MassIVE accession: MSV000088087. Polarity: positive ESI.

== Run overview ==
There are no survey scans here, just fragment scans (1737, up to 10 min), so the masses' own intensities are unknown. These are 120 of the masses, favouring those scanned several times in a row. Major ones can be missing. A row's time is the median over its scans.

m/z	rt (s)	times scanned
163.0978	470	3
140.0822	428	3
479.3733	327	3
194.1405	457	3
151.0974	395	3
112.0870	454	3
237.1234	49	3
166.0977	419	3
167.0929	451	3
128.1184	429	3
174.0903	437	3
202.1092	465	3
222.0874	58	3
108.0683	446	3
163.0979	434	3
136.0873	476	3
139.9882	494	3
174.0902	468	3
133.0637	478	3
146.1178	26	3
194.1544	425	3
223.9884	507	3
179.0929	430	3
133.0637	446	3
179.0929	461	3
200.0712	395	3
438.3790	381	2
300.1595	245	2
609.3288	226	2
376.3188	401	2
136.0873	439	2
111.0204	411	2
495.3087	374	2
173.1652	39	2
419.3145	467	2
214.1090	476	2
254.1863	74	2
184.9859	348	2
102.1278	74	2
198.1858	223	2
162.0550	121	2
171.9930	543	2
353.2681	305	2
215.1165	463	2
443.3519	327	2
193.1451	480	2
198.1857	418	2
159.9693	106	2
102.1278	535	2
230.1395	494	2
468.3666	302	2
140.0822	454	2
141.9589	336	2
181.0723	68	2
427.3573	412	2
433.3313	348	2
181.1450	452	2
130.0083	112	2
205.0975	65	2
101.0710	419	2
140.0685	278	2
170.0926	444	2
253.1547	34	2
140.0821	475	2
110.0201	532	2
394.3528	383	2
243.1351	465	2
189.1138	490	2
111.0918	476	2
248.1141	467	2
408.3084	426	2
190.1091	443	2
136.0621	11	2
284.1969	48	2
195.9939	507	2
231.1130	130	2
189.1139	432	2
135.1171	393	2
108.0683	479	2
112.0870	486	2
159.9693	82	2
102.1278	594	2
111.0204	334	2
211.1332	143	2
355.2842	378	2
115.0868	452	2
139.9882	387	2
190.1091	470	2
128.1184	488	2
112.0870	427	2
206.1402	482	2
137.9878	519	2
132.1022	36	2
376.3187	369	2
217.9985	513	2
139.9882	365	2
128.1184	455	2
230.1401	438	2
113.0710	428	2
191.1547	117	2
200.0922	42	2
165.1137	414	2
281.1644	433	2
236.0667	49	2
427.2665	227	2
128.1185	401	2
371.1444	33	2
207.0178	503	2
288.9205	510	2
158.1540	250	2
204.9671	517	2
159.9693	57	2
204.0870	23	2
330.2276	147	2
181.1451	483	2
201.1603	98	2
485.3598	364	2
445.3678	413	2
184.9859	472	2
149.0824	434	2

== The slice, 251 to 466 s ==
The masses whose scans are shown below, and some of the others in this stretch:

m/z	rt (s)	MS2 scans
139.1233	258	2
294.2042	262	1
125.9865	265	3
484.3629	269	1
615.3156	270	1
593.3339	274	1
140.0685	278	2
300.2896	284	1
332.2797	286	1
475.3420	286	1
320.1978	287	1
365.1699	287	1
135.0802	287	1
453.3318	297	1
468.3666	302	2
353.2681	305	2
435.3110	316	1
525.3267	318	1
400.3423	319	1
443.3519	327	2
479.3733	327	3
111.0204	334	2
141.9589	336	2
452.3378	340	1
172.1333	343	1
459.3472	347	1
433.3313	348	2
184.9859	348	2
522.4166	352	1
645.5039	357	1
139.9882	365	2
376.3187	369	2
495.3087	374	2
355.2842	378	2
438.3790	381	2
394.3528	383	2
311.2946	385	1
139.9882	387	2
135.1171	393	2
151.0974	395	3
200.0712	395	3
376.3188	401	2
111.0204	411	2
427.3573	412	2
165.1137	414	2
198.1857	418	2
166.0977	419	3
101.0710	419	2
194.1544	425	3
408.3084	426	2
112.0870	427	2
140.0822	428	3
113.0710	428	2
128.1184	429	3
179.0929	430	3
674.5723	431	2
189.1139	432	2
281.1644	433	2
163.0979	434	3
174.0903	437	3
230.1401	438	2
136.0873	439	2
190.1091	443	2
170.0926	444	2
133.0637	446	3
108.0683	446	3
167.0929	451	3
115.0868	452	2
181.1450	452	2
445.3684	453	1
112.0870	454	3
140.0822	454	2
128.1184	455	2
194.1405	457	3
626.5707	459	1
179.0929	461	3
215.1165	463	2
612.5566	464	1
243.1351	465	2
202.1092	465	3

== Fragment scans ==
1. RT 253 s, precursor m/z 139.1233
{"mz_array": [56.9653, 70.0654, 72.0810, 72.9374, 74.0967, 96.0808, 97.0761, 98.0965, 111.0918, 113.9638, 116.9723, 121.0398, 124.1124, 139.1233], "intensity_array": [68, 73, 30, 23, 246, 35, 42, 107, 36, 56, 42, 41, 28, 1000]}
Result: Ion formula probably C8H15N2+. This spectrum alone may not be enough to confirm it. Confidence 0.73.
Fragment ions:
- 70.0654: C4H8N+ loss of C4H7N
- 72.0810: C4H10N+ loss of C4H5N
- 74.0967: C4H12N+ loss of C4H3N
- 96.0808: C6H10N+ loss of C2H5N
- 97.0761: C5H9N2+ loss of C3H6
- 98.0965: C6H12N+ loss of C2H3N
- 111.0918: C6H11N2+ loss of C2H4
- 139.1233: C8H15N2+ precursor

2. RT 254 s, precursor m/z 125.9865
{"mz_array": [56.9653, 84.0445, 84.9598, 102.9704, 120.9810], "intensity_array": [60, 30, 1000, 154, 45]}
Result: Reads as calcium adduct ion (CaC3H4NO2+). Confidence 0.65.

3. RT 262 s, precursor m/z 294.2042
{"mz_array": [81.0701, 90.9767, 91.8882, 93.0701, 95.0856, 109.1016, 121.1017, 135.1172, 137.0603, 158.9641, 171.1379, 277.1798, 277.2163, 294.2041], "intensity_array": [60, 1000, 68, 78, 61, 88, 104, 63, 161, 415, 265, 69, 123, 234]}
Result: Composition C15H29NNaO3+; not identified further. This ion alone may not settle the call. Much of the strong signal is not assigned to this ion.

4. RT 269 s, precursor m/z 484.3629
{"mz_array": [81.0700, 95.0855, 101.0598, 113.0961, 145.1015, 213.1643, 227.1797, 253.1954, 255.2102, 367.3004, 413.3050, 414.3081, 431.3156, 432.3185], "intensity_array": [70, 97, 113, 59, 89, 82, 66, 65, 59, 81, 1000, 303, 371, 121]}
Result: Ion C27H50NO6+, likely [M+NH4]+ of C27H46O6; structure open. Confidence 0.86. Likely class: Steroids and steroid derivatives.
Fragment ions:
- 81.0700: C6H9+
- 95.0855: C7H11+
- 101.0598: C5H9O2+
- 113.0961: C7H13O+
- 145.1015: C11H13+
- 213.1643: C16H21+
- 227.1797: C17H23+
- 253.1954: C19H25+
- 255.2102: C19H27+
- 367.3004: C26H39O+
- 413.3050: C27H41O3+
- 431.3156: C27H43O4+ loss of 2 H2O + NH3
Candidates for C27H46O6 [M+NH4]+, with the chance of each:
- CC(CCC(O)C(C)C(=O)O)C1CCC2C3C(O)CC4CC(O)CCC4(C)C3CC(O)C12C, p=0.29
- CC(CCCC(C)(O)C(=O)O)C1CCC2C3C(O)CC4CC(O)CCC4(C)C3CC(O)C12C, p=0.09
- CC(CC(O)CC(C)C1CCC2C3C(O)CC4CC(O)CCC4(C)C3CC(O)C12C)C(=O)O, p=0.08
- CC(CCCC(C)C1CCC2C3C(O)C(O)C4CC(O)CCC4(C)C3CC(O)C12C)C(=O)O, p=0.07
- CC(CCCC(CO)C(=O)O)C1CCC2C3C(O)CC4CC(O)CCC4(C)C3CC(O)C12C, p=0.05
- not listed, p=0.42

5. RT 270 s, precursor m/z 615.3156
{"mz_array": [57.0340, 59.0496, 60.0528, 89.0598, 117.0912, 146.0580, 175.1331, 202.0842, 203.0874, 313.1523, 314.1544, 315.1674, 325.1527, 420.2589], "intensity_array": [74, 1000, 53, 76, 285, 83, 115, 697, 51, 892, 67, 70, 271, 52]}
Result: Tentatively Urobilinogen, CCC1=C(C)C(Cc2[nH]c(Cc3[nH]c(CC4NC(=O)C(C)=C4CC)c(C)c3CCC(=O)O)c(CCC(=O)O)c2C)NC1=O (C33H44N4O6, [M+Na]+). Confidence 0.69. Likely class: Tetrapyrroles and derivatives. This scan alone may not settle the call.
Fragment ions:
- 57.0340: C3H5O+
- 59.0496: C3H7O+
- 117.0912: C6H13O2+
- 146.0580: C7H9NNaO+
- 175.1331: C9H19O3+
- 202.0842: C10H13NNaO2+
- 313.1523: C16H22N2NaO3+
- 325.1527: C17H22N2NaO3+
Candidates for C33H44N4O6 [M+Na]+, with the chance of each:
- Urobilinogen, CCC1=C(C)C(Cc2[nH]c(Cc3[nH]c(CC4NC(=O)C(C)=C4CC)c(C)c3CCC(=O)O)c(CCC(=O)O)c2C)NC1=O, p=0.69
- CCC1=C(C)C(Cc2[nH]c(Cc3[nH]c(CC4NC(=O)C(CC)=C4C)c(C)c3CCC(=O)O)c(CCC(=O)O)c2C)NC1=O, p=0.07
- not listed, p=0.24

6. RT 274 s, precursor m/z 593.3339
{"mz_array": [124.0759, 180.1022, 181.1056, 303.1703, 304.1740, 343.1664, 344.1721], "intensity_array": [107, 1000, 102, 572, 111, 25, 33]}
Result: Elutes with scan 5, and together they fit one molecule, C33H44N4O6, as [M+Na]+ there and [M+H]+ here. Tentatively Urobilinogen, CCC1=C(C)C(Cc2[nH]c(Cc3[nH]c(CC4NC(=O)C(C)=C4CC)c(C)c3CCC(=O)O)c(CCC(=O)O)c2C)NC1=O (C33H44N4O6, [M+H]+). Confidence 0.63. Likely class: Tetrapyrroles and derivatives.
Fragment ions:
- 124.0759: C7H10NO+
- 180.1022: C10H14NO2+
- 303.1703: C17H23N2O3+
Candidates for C33H44N4O6 [M+H]+, with the chance of each:
- Urobilinogen, CCC1=C(C)C(Cc2[nH]c(Cc3[nH]c(CC4NC(=O)C(C)=C4CC)c(C)c3CCC(=O)O)c(CCC(=O)O)c2C)NC1=O, p=0.63
- CCC1=C(C)C(Cc2[nH]c(Cc3[nH]c(CC4NC(=O)C(CC)=C4C)c(C)c3CCC(=O)O)c(CCC(=O)O)c2C)NC1=O, p=0.06
- not listed, p=0.31

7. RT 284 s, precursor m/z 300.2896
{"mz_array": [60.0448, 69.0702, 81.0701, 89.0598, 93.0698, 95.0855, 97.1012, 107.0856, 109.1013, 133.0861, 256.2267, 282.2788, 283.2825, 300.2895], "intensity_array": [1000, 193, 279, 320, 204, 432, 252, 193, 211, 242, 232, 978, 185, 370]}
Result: Ion C18H38NO2+, likely [M+H]+ of C18H37NO2; structure open. Confidence 0.82.
Fragment ions:
- 60.0448: C2H6NO+
- 69.0702: C5H9+
- 81.0701: C6H9+
- 93.0698: C7H9+
- 95.0855: C7H11+
- 97.1012: C7H13+
- 107.0856: C8H11+
- 109.1013: C8H13+
- 256.2267: C15H30NO2+ loss of C3H8
- 282.2788: C18H36NO+ loss of H2O
- 300.2895: C18H38NO2+ precursor

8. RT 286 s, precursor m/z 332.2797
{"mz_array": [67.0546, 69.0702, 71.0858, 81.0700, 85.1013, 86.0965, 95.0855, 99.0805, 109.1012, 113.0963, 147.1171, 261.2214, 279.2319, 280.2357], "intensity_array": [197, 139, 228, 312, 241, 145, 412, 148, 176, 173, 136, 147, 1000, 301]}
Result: Ion C18H38NO4+, likely [M+NH4]+ of C18H34O4; structure open. Confidence 0.95.
Fragment ions:
- 67.0546: C5H7+
- 69.0702: C5H9+
- 71.0858: C5H11+
- 81.0700: C6H9+
- 85.1013: C6H13+
- 95.0855: C7H11+
- 99.0805: C6H11O+
- 109.1012: C8H13+
- 113.0963: C7H13O+
- 147.1171: C11H15+
- 261.2214: C18H29O+
- 279.2319: C18H31O2+ loss of 2 H2O + NH3

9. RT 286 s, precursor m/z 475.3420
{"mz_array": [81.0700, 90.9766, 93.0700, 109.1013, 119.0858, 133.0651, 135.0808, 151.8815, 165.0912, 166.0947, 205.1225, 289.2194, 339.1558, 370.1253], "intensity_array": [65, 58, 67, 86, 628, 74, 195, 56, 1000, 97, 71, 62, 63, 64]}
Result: Ion formula probably C29H47O5+. Confidence 0.79.
Fragment ions:
- 81.0700: C6H9+
- 93.0700: C7H9+
- 109.1013: C8H13+
- 119.0858: C9H11+
- 133.0651: C9H9O+
- 135.0808: C9H11O+
- 165.0912: C10H13O2+
- 205.1225: C13H17O2+
Candidates for C29H46O5 [M+H]+, with the chance of each:
- Cc1c(C)c2c(c(C)c1OC(=O)CCCC(=O)O)CCC(C)(CCCC(C)CCCC(C)C)O2, p=0.08
- CCCCC(C)CCCC1(C)CCc2c(C)c(OC(=O)CCC(=O)OC(C)C)c(C)c(C)c2O1, p=0.04
- not listed, p=0.88

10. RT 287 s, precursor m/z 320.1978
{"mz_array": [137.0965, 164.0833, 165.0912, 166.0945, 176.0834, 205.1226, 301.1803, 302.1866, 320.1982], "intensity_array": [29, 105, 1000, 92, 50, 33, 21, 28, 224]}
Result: Ranked ion formulas (unconfirmed): C15H31NO4P+ 0.60; C17H26N3O3+ 0.09. Top candidate: [M+H]+ of C15H30NO4P. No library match.

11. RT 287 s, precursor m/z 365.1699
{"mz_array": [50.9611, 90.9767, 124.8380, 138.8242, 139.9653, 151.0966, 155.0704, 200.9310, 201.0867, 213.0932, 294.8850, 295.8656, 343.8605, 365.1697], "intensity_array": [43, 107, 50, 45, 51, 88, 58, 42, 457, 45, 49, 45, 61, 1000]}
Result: Fragments with one fitting formula: 155.0704 C8H11O3+, 151.0966 C6H15O4+. No formula scored well. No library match.

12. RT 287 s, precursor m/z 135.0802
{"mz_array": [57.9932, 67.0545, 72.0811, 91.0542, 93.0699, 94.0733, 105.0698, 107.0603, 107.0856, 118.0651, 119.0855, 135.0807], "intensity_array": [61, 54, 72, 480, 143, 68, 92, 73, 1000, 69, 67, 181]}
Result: Ion C9H11O+, likely [M+H]+ of C9H10O; structure open. Confidence 0.84.
Fragment ions:
- 67.0545: C5H7+ loss of C4H4O
- 91.0542: C7H7+ loss of C2H4O
- 93.0699: C7H9+ loss of C2H2O
- 105.0698: C8H9+ loss of CH2O
- 107.0856: C8H11+ loss of CO
- 135.0807: C9H11O+ precursor
Candidates for C9H10O [M+H]+, with the chance of each:
- 3,4-Dimethylbenzaldehyde, Cc1ccc(C=O)cc1C, p=0.15
- 2,4-Dimethylbenzaldehyde, Cc1ccc(C=O)c(C)c1, p=0.07
- 3,5-Dimethylbenzaldehyde, Cc1cc(C)cc(C=O)c1, p=0.04
- not listed, p=0.74

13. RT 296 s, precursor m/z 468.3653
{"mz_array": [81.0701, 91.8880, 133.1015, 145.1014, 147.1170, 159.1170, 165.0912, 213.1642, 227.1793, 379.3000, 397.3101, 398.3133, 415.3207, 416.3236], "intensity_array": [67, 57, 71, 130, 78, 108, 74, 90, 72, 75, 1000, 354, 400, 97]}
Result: Fragments with one fitting formula: 159.1170 C12H15+, 147.1170 C11H15+, 145.1014 C11H13+, 133.1015 C10H13+, 81.0701 C6H9+. No formula scored well. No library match.

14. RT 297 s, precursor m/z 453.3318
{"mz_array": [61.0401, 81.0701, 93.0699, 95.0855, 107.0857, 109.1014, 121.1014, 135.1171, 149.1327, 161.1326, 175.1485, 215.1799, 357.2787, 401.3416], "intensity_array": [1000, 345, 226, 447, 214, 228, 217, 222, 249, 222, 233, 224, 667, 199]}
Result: Ranked ion formulas (unconfirmed): C25H45N2O5+ 0.57. Assuming C25H45N2O5+: fragments: 357.2787 C24H37O2+, 215.1799 C16H23+, 175.1485 C13H19+, 161.1326 C12H17+, 149.1327 C11H17+, 135.1171 C10H15+, 121.1014 C9H13+, 109.1014 C8H13+, 107.0857 C8H11+, 95.0855 C7H11+, 93.0699 C7H9+, 81.0701 C6H9+. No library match.

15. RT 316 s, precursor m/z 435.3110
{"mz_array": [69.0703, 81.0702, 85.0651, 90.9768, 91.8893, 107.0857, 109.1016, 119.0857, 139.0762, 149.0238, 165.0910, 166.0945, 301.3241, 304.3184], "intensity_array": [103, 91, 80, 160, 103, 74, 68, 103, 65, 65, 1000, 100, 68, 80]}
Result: Ion formula probably C26H43O5+. Confidence 0.57.
Fragment ions:
- 69.0703: C5H9+
- 81.0702: C6H9+
- 85.0651: C5H9O+
- 107.0857: C8H11+
- 109.1016: C8H13+
- 119.0857: C9H11+
- 139.0762: C8H11O2+
- 149.0238: C8H5O3+
- 165.0910: C10H13O2+

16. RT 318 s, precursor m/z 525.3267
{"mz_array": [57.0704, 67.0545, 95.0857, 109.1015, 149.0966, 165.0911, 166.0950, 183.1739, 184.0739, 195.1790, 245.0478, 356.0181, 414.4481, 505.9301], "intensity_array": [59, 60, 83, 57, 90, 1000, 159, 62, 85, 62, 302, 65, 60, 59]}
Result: Fragments with one fitting formula: 149.0966 C10H13O+, 109.1015 C8H13+, 95.0857 C7H11+, 67.0545 C5H7+, 57.0704 C4H9+. No formula scored well. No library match.

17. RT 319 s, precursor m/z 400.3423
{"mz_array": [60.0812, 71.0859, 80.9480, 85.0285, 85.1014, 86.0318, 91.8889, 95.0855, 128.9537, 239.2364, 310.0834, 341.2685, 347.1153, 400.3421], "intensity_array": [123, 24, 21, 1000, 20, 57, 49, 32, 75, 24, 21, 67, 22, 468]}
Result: Composition C23H46NO4+; not identified further. Confidence 1.00.
Fragment ions:
- 60.0812: C3H10N+
- 85.0285: C4H5O2+
- 341.2685: C20H37O4+ loss of C3H9N
- 400.3421: C23H46NO4+ precursor

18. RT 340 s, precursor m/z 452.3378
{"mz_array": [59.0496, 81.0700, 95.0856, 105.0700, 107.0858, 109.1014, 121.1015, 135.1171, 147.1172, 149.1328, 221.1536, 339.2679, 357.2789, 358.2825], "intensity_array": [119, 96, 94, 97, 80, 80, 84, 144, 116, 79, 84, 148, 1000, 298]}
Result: Ion C26H46NO5+, likely [M+NH4]+ of C26H42O5; structure open. Confidence 0.90.
Fragment ions:
- 59.0496: C3H7O+
- 81.0700: C6H9+
- 95.0856: C7H11+
- 105.0700: C8H9+
- 107.0858: C8H11+
- 109.1014: C8H13+
- 121.1015: C9H13+
- 135.1171: C10H15+
- 147.1172: C11H15+
- 149.1328: C11H17+
- 221.1536: C14H21O2+
- 339.2679: C24H35O+
- 357.2789: C24H37O2+
Candidates for C26H42O5 [M+NH4]+, with the chance of each:
- CC(=O)OC1CC2CC(O)CCC2(C)C2CCC3(C)C(C(C)CCC(=O)O)CCC3C12, p=0.11
- CC(=O)OC1CCC2(C)C(CCC3C2CC(O)C2(C)C(C(C)CCC(=O)O)CCC32)C1, p=0.10
- CC(=O)OC1CCC2(C)C(C1)CC(O)C1C2CCC2(C)C(C(C)CCC(=O)O)CCC12, p=0.09
- CC(=O)OC1CC2C(CCC3CC(O)CCC32C)C2CCC(C(C)CCC(=O)O)C12C, p=0.05
- not listed, p=0.65

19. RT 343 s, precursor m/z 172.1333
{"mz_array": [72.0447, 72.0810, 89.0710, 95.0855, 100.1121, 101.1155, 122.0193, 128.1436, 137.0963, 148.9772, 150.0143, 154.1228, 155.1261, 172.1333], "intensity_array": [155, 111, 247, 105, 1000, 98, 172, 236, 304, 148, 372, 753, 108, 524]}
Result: [M+H]+ of C9H17NO2, probably gabapentin, NCC1(CC(=O)O)CCCCC1. Confidence 0.87.
Fragment ions:
- 72.0447: C3H6NO+ loss of C6H12O
- 72.0810: C4H10N+ loss of C5H8O2
- 95.0855: C7H11+ loss of C2H7NO2
- 100.1121: C6H14N+ loss of C3H4O2
- 128.1436: C8H18N+ loss of CO2
- 137.0963: C9H13O+ loss of H2O + NH3
- 154.1228: C9H16NO+ loss of H2O
- 172.1333: C9H18NO2+ precursor
Candidates for C9H17NO2 [M+H]+, with the chance of each:
- gabapentin, NCC1(CC(=O)O)CCCCC1, p=0.87
- not listed, p=0.13

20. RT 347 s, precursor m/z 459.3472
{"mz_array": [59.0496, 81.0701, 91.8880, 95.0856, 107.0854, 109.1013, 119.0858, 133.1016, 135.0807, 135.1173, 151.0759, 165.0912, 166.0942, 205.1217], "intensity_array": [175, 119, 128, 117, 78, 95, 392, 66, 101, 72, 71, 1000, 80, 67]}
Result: Ion formula probably C29H47O4+. Confidence 0.65.
Fragment ions:
- 59.0496: C3H7O+
- 81.0701: C6H9+
- 95.0856: C7H11+
- 107.0854: C8H11+
- 109.1013: C8H13+
- 119.0858: C9H11+
- 133.1016: C10H13+
- 135.0807: C9H11O+
- 135.1173: C10H15+
- 151.0759: C9H11O2+
- 165.0912: C10H13O2+
- 205.1217: C13H17O2+
Candidates for C29H46O4 [M+H]+, with the chance of each:
- CC(=CCCC1(C)CCc2c(C)c(O)c(C)c(C)c2O1)CCC=C(C)CCC(O)C(C)(C)O (in silico), p=0.06
- CC(=CCCC(C)=CCCC(C)=CCCC(C)(O)CCc1c(C)c(O)c(C)c(C)c1O)CO, p=0.04
- not listed, p=0.90

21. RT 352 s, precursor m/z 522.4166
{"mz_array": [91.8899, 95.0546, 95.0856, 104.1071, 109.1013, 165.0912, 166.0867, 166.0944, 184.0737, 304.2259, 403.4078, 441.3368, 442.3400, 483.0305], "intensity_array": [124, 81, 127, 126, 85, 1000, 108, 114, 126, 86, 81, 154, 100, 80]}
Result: Fragments with one fitting formula: 166.0867 C9H12NO2+, 109.1013 C8H13+, 104.1071 C5H14NO+, 95.0856 C7H11+. Ranked ion formulas (unconfirmed): C31H56NO5+ 0.32. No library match.

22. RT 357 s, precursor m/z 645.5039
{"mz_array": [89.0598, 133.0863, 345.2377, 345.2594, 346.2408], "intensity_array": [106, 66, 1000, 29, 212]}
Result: Fragments with one fitting formula: 133.0863 C6H13O3+, 89.0598 C4H9O2+. No formula scored well. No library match.

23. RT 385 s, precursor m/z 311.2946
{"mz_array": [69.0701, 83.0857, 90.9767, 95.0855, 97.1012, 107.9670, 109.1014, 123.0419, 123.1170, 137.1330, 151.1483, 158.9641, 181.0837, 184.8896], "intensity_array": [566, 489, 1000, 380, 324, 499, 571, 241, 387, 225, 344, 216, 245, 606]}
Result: Composition C20H39O2+; not identified further. Confidence 0.99.
Fragment ions:
- 69.0701: C5H9+
- 83.0857: C6H11+
- 95.0855: C7H11+
- 97.1012: C7H13+
- 109.1014: C8H13+
- 123.1170: C9H15+ loss of C11H24O2
- 137.1330: C10H17+ loss of C10H22O2
- 151.1483: C11H19+ loss of C9H20O2

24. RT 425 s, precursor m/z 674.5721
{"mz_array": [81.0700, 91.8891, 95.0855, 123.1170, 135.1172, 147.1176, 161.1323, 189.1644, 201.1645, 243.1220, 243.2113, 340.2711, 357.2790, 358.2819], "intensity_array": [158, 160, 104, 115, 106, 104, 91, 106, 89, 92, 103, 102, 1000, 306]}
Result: Ion C42H76NO5+, likely [M+NH4]+ of C42H72O5; structure open. Confidence 0.74.
Fragment ions:
- 81.0700: C6H9+
- 95.0855: C7H11+
- 123.1170: C9H15+
- 135.1172: C10H15+
- 147.1176: C11H15+
- 161.1323: C12H17+
- 189.1644: C14H21+
- 201.1645: C15H21+
- 243.2113: C18H27+
- 357.2790: C24H37O2+
Candidates for C42H72O5 [M+NH4]+, with the chance of each:
- CCCCCCCCC=CCCCCCCCC(=O)OC1CC2CC(O)CCC2(C)C2CCC3(C)C(C(C)CCC(=O)O)CCC3C12, p=0.12
- CCCCCCCCC=CCCCCCCCC(=O)OC1CCC2(C)C(C1)CC(O)C1C2CCC2(C)C(C(C)CCC(=O)O)CCC12 (in silico), p=0.11
- not listed, p=0.77

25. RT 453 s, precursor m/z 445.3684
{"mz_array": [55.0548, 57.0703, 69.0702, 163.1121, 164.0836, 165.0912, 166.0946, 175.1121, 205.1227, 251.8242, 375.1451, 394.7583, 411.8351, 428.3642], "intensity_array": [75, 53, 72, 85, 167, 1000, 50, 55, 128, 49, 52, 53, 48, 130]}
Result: Ion C29H49O3+, likely [M+H]+ of C29H48O3; structure open. Confidence 0.84.
Fragment ions:
- 55.0548: C4H7+
- 57.0703: C4H9+
- 69.0702: C5H9+
- 163.1121: C11H15O+
- 164.0836: C10H12O2+•
- 165.0912: C10H13O2+
- 175.1121: C12H15O+
- 205.1227: C13H17O2+
- 428.3642: C29H48O2+•
Candidates for C29H48O3 [M+H]+, with the chance of each:
- Cc1c(C)c2c(c(C)c1O)CC(=O)C(C)(CCCC(C)CCCC(C)CCCC(C)C)O2, p=0.17
- Cc1c(C)c2c(c(C)c1O)CCC(C)(CCCC(C)CCCC(C)CCCC1(C)CO1)O2 (in silico), p=0.06
- not listed, p=0.77

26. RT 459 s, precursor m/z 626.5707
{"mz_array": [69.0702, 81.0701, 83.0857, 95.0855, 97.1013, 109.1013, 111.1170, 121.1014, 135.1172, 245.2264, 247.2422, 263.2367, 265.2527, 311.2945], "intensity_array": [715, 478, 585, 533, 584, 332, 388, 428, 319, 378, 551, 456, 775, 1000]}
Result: Ion C38H76NO5+, likely [M+NH4]+ of C38H72O5; structure open. Confidence 0.84.
Fragment ions:
- 69.0702: C5H9+
- 81.0701: C6H9+
- 83.0857: C6H11+
- 95.0855: C7H11+
- 97.1013: C7H13+
- 109.1013: C8H13+
- 111.1170: C8H15+
- 121.1014: C9H13+
- 135.1172: C10H15+
- 245.2264: C18H29+
- 247.2422: C18H31+
- 263.2367: C18H31O+
- 265.2527: C18H33O+
- 311.2945: C20H39O2+

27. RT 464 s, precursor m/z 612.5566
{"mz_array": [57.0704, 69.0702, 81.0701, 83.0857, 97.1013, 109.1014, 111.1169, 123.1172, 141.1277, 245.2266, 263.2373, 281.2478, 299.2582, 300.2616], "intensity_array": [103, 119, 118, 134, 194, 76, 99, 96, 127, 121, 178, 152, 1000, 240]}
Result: Ion C37H74NO5+, likely [M+NH4]+ of C37H70O5; structure open. Confidence 0.96.
Fragment ions:
- 57.0704: C4H9+
- 69.0702: C5H9+
- 81.0701: C6H9+
- 83.0857: C6H11+
- 97.1013: C7H13+
- 109.1014: C8H13+
- 111.1169: C8H15+
- 123.1172: C9H15+
- 141.1277: C9H17O+
- 245.2266: C18H29+
- 263.2373: C18H31O+
- 281.2478: C18H33O2+
- 299.2582: C18H35O3+

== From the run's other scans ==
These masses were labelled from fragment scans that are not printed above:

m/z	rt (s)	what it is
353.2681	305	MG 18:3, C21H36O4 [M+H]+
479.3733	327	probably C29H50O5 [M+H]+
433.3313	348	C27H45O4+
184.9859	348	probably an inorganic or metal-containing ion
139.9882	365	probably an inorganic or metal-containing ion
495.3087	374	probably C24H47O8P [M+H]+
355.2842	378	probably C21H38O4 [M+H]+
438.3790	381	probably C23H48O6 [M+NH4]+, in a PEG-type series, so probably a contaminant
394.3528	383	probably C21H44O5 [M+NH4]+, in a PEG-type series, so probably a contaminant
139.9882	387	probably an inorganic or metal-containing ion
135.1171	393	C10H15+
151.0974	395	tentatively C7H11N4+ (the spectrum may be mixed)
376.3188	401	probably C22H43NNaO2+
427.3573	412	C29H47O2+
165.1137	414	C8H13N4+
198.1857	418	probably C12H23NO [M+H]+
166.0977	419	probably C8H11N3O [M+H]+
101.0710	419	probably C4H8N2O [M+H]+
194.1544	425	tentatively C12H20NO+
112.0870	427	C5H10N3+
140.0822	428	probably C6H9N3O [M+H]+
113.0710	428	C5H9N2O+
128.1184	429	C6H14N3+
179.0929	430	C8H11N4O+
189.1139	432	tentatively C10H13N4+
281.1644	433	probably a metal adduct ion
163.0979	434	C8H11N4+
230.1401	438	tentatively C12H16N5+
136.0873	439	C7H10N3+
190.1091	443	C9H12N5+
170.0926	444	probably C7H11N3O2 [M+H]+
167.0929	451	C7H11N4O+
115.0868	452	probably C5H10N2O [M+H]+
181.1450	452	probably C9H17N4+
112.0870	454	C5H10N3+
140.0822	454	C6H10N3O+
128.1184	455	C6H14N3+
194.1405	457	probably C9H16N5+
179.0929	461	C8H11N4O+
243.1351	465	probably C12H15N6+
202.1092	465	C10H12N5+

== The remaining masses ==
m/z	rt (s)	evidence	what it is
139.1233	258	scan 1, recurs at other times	tentatively C8H15N2+ (perhaps background, or a peak's tail)
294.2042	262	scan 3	probably C15H29NNaO3+ (the spectrum may be mixed)
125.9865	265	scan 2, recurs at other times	probably a calcium adduct ion (perhaps background, or a peak's tail)
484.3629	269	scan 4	probably C27H46O6 [M+NH4]+
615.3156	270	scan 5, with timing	probably [M+Na]+ of the molecule that gives 593.3339 (tentatively Urobilinogen)
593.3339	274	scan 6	tentatively Urobilinogen, C33H44N4O6 [M+H]+
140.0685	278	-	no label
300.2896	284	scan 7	probably C18H37NO2 [M+H]+
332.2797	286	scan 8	probably C18H34O4 [M+NH4]+
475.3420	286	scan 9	tentatively C29H47O5+
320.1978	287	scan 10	no label
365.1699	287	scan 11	no label
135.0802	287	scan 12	probably C9H10O [M+H]+
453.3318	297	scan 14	no label
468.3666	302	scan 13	no label
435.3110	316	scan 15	tentatively C26H43O5+
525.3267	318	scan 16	no label
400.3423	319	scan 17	C23H46NO4+
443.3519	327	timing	probably [M+H-2H2O]+ of the molecule that gives 479.3733 (C29H50O5)
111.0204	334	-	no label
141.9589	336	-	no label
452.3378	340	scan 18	probably C26H42O5 [M+NH4]+
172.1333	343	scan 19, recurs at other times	likely gabapentin, C9H17NO2 [M+H]+ (perhaps background, or a peak's tail)
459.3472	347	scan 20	tentatively C29H47O4+
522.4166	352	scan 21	no label
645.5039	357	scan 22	no label
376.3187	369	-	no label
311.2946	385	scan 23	C20H39O2+
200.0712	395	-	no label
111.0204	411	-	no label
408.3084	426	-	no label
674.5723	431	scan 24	probably C42H72O5 [M+NH4]+
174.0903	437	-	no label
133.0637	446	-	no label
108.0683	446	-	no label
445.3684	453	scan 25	probably C29H48O3 [M+H]+
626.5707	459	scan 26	probably C38H72O5 [M+NH4]+
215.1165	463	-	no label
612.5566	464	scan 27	probably C37H70O5 [M+NH4]+

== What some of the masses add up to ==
- At 274 s, 2 masses probably come from one molecule, tentatively Urobilinogen (C33H44N4O6): 593.3339 [M+H]+ and 615.3156 [M+Na]+.
- At 327 s, 2 masses probably come from one molecule, C29H50O5: 479.3733 [M+H]+ and 443.3519 [M+H-2H2O]+.